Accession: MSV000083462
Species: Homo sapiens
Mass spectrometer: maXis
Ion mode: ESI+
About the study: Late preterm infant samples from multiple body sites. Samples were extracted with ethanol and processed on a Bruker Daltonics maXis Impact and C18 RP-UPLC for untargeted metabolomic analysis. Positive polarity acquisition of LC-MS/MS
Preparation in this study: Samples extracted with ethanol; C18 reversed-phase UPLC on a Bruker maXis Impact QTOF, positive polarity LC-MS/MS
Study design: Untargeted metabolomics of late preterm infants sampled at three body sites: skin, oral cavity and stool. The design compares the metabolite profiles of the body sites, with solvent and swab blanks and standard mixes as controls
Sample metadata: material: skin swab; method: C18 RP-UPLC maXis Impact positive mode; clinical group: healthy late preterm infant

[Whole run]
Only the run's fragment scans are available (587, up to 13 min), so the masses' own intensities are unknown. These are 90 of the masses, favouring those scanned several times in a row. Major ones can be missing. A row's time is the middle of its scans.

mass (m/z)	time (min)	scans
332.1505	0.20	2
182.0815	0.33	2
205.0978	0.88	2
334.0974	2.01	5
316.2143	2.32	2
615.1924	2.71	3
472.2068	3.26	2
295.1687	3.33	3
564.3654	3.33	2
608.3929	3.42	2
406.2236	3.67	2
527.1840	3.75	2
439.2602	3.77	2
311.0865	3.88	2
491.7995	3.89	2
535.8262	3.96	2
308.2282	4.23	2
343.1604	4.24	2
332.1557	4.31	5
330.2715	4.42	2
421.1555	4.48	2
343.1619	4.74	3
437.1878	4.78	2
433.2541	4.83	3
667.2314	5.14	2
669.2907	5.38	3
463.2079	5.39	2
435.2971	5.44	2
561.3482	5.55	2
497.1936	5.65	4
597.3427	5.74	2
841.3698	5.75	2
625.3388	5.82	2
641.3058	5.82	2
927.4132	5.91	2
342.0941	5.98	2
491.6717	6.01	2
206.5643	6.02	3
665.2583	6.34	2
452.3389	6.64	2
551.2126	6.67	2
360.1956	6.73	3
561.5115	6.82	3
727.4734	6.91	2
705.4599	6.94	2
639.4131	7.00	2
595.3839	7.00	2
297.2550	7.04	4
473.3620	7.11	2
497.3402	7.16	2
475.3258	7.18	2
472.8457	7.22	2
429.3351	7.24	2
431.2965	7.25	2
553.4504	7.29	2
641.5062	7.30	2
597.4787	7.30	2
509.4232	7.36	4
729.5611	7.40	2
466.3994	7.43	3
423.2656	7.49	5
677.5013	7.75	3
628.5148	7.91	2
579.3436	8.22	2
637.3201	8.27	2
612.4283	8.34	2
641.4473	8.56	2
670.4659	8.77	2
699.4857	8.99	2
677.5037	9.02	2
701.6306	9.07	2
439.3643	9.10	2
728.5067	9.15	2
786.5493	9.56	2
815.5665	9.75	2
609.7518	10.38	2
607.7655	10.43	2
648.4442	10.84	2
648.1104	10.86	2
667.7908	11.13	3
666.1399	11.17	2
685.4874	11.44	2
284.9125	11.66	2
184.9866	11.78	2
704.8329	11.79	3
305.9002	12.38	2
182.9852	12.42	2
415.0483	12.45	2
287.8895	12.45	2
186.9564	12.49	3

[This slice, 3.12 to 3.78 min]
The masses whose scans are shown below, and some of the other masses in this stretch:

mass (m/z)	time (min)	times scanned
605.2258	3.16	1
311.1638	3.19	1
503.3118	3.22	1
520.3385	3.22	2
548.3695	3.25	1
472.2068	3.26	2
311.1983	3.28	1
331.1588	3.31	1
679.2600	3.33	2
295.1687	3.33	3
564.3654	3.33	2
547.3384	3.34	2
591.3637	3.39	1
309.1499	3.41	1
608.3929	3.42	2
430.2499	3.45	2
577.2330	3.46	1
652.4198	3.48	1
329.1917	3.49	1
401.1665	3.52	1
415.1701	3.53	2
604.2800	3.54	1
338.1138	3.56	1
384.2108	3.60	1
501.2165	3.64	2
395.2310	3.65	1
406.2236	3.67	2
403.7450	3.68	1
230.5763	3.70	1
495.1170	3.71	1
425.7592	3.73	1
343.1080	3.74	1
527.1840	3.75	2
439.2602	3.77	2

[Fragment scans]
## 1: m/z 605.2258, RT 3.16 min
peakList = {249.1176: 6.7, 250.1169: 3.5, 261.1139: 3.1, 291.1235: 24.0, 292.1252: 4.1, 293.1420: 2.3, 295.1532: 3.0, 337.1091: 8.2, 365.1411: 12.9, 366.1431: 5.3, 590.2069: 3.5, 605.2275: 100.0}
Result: Ion formula probably C28H38NaO13+. Confidence 0.51.
Chance of each structure for C28H38O13 [M+Na]+:
  Lyoniresinol 9'-glucoside, COc1cc(C2c3c(cc(OC)c(O)c3OC)CC(CO)C2COC2OC(CO)C(O)C(O)C2O)cc(OC)c1O, p=0.21
  other, p=0.79
Fragment ions:
  261.1139 C15H17O4+
  293.1420 C16H21O5+
  605.2275 C28H38NaO13+ (precursor)

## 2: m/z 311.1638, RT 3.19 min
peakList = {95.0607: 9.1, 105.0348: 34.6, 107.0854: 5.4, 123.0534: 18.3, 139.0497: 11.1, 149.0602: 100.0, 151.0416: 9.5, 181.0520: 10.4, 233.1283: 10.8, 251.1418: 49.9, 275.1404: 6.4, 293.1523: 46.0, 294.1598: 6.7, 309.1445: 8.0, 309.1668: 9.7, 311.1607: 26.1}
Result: Ion formula probably C15H23N2O5+. A better scan would help confirm this. Confidence 0.84.
Fragment ions:
  95.0607 C5H7N2+
  105.0348 C7H5O+
  107.0854 C8H11+
  139.0497 C6H7N2O2+
  149.0602 C9H9O2+
  233.1283 C13H17N2O2+
  251.1418 C13H19N2O3+
  275.1404 C15H19N2O3+
  293.1523 C15H21N2O4+
  311.1607 C15H23N2O5+ (precursor)

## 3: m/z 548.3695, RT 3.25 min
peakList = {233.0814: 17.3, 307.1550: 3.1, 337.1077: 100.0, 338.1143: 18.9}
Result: Ion formula probably C24H54NO12+. A better scan would help confirm this. Some main peaks are unassigned, so the spectrum may be mixed.

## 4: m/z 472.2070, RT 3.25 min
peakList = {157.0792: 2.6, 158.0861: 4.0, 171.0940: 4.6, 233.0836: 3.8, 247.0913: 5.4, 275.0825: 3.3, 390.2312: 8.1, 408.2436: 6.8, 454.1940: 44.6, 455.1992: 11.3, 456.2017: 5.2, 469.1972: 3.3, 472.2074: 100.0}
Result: Neutral losses: H2O to 454.1940. Formula candidates: C28H30N3O2S+ 0.24; C25H31FN3O3S+ 0.16.

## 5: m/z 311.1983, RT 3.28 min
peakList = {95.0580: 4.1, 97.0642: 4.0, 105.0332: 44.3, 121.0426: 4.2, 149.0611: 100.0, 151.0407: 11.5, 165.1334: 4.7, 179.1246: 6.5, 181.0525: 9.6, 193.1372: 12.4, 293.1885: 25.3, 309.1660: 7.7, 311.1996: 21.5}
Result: Ion formula probably C16H27N2O4+. Confidence 0.77.
Fragment ions:
  105.0332 C7H5O+
  149.0611 C9H9O2+
  151.0407 C8H7O3+
  293.1885 C16H25N2O3+
  311.1996 C16H27N2O4+ (precursor)

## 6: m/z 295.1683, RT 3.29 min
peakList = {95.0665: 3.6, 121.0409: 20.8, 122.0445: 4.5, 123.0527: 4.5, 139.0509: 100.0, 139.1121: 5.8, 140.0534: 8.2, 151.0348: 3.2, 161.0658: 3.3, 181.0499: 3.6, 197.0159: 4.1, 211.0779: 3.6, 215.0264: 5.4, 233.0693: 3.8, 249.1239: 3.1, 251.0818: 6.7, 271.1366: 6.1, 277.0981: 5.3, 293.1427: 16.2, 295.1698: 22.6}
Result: C15H23N2O4+; most likely C15H22N2O4 as [M+H]+. No structure assigned. A better scan would help confirm this. Confidence 0.78.
Fragment ions:
  121.0409 C6H5N2O+
  139.0509 C6H7N2O2+
  139.1121 C9H15O+

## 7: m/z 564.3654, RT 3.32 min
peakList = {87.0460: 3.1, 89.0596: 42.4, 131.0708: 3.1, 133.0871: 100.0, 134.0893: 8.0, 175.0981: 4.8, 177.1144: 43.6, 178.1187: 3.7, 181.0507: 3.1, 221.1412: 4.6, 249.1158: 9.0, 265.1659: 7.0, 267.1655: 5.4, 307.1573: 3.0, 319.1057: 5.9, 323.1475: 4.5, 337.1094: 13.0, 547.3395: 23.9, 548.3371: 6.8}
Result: Composition C24H54NO13+; not identified further. A better scan would help confirm this. Confidence 0.95.
Fragment ions:
  89.0596 C4H9O2+
  133.0871 C6H13O3+
  175.0981 C8H15O4+
  265.1659 C12H25O6+
  547.3395 C24H51O13+

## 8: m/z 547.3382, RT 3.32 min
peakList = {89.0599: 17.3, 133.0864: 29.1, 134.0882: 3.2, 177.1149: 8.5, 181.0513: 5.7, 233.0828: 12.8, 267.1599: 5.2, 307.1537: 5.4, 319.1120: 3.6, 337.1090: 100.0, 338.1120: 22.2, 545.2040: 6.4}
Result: Composition C24H51O13+; not identified further. Some main peaks are unassigned, so the spectrum may be mixed.

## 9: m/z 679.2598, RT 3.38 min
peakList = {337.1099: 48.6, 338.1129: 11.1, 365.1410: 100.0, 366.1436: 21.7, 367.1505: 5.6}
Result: Ion formula probably C38H40NaO10+. Another ion of the same compound would help confirm this. Confidence 0.57.

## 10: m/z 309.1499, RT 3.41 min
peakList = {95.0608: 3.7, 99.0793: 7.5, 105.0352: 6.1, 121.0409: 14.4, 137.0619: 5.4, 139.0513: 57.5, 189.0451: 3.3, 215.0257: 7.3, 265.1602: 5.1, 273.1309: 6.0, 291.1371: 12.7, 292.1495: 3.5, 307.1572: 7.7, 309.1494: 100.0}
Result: Neutral losses: H2O to 291.1371, 2 H2O to 273.1309.

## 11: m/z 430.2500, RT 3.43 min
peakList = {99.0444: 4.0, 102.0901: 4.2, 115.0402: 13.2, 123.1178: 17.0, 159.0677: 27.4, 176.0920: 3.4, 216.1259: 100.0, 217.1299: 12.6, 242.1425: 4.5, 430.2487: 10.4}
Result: [M+H]+ of C21H35NO8, probably COC(=O)CCC(=O)OCCN1C(C)(C)CC(OC(=O)CCC(=O)OC)CC1(C)C. Confidence 0.78. Likely class: Carboxylic acids and derivatives.
Chance of each structure for C21H35NO8 [M+H]+:
  COC(=O)CCC(=O)OCCN1C(C)(C)CC(OC(=O)CCC(=O)OC)CC1(C)C, p=0.78
  other, p=0.22
Fragment ions:
  99.0444 C5H7O2+
  102.0901 C5H12NO+
  115.0402 C5H7O3+
  123.1178 C9H15+
  216.1259 C10H18NO4+
  430.2487 C21H36NO8+ (precursor)

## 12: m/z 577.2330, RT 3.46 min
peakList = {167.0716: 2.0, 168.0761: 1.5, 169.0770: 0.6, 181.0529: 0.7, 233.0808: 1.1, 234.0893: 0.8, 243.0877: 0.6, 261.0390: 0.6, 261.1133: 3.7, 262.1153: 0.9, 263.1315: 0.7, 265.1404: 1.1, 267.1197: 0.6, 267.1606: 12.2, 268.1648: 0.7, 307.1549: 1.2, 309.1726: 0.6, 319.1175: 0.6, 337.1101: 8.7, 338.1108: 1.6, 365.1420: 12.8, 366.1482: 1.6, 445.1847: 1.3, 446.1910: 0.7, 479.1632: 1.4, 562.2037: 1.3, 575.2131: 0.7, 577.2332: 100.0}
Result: Ion formula probably C27H38NaO12+. Confidence 0.58.
Chance of each structure for C27H38O12 [M+Na]+:
  Ssioriside, COc1cc(CC(CO)C(COC2OCC(O)C(O)C2O)Cc2cc(OC)c(O)c(OC)c2)cc(OC)c1O, p=0.44
  other, p=0.56
Fragment ions:
  167.0716 C9H11O3+
  243.0877 C11H15O6+
  265.1404 C13H22NaO4+
  267.1606 C15H23O4+
  309.1726 C17H25O5+
  445.1847 C22H30NaO8+
  577.2332 C27H38NaO12+ (precursor)

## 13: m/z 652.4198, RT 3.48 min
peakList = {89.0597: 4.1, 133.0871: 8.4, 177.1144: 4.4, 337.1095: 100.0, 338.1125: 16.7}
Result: Ion formula probably C28H62NO15+.

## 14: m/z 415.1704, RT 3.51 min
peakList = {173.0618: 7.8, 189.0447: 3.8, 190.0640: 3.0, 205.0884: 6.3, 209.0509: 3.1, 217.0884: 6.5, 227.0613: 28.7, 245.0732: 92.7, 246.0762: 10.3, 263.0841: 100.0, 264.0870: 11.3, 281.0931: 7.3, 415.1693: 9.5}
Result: Formula candidates: C22H27N2O4S+ 0.27.

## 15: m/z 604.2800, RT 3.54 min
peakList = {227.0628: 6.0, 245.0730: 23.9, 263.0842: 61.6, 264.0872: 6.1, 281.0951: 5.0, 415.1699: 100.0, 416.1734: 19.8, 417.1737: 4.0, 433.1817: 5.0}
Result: C30H39N5NaO7+; most likely C30H39N5O7 as [M+Na]+. No structure assigned. Another ion of the same compound would help confirm this. Confidence 0.75.

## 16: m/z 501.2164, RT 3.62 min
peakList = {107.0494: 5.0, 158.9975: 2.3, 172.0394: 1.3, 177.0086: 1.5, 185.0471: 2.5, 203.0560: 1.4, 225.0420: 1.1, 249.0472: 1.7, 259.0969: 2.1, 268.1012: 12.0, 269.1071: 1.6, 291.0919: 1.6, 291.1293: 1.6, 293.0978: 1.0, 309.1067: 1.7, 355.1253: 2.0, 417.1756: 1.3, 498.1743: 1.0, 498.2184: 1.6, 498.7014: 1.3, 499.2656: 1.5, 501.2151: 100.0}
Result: Reads as calcium adduct ion (CaC18H39NO12+). Confidence 0.57.

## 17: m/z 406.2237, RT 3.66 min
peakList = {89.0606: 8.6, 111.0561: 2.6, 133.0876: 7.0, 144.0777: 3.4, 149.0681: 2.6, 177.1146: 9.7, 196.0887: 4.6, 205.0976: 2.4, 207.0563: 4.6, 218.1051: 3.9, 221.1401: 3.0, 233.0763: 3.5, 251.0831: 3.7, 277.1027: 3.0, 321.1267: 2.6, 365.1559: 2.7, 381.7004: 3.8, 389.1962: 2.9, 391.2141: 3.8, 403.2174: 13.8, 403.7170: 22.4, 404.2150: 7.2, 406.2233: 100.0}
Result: Neutral losses: NH3 to 389.1962. By mass alone: 111.0561 C5H7N2O+, 89.0606 C4H9O2+. Often a marker: 89.0606 (polyethylene glycol unit); isomers are possible.

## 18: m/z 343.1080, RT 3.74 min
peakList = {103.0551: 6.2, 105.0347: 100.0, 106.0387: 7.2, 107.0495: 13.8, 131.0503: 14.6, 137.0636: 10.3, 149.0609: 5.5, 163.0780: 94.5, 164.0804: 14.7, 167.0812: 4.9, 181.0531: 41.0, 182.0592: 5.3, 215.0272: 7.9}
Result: Neutral losses: C6H10O5 to 181.0531. Formula candidates: C13H19N4O5S+ 0.11; C18H16FN2O4+ 0.08.

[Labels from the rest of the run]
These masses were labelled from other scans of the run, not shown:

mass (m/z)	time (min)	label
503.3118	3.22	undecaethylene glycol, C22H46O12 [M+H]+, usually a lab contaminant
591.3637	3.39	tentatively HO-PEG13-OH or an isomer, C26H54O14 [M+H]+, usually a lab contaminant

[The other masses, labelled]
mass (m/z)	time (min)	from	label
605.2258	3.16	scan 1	tentatively C28H38NaO13+
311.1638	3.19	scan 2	tentatively C15H23N2O5+
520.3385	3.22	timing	probably [M+NH4]+ of the molecule that gives 503.3118 (undecaethylene glycol), usually a lab contaminant
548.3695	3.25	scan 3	tentatively C24H54NO12+ (the spectrum may be mixed)
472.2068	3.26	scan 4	unknown
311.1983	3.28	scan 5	tentatively C16H27N2O4+
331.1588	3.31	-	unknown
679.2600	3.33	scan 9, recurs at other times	tentatively C38H40NaO10+ (perhaps background, or a peak's tail)
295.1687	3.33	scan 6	probably C15H22N2O4 [M+H]+
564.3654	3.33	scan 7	probably C24H54NO13+
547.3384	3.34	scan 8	probably C24H51O13+ (the spectrum may be mixed)
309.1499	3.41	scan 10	unknown
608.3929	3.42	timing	probably [M+NH4]+ of the molecule that gives 591.3637 (tentatively HO-PEG13-OH or an isomer), usually a lab contaminant
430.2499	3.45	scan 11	likely COC(=O)CCC(=O)OCCN1C(C)(C)CC(OC(=O)CCC(=O)OC)CC1(C)C, C21H35NO8 [M+H]+, usually a lab contaminant
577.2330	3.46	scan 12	tentatively C27H38NaO12+
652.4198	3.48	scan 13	tentatively C28H62NO15+
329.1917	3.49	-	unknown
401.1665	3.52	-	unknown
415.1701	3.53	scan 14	unknown
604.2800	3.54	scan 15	probably C30H39N5O7 [M+Na]+
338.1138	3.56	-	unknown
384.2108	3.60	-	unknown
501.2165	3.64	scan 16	probably a calcium adduct ion
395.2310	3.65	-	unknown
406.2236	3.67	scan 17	unknown
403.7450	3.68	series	probably an ethoxylated polymer, one of a series with steps of C2H4O
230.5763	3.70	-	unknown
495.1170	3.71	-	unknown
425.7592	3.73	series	probably an ethoxylated polymer, one of a series with steps of C2H4O
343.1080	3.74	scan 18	unknown
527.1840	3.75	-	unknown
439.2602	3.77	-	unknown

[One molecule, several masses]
- At 3.22 min, 2 masses probably come from one molecule, undecaethylene glycol (C22H46O12), usually a lab contaminant: 503.3118 [M+H]+ and 520.3385 [M+NH4]+.
- At 3.39 min, 2 masses probably come from one molecule, tentatively HO-PEG13-OH or an isomer (C26H54O14), usually a lab contaminant: 591.3637 [M+H]+ and 608.3929 [M+NH4]+.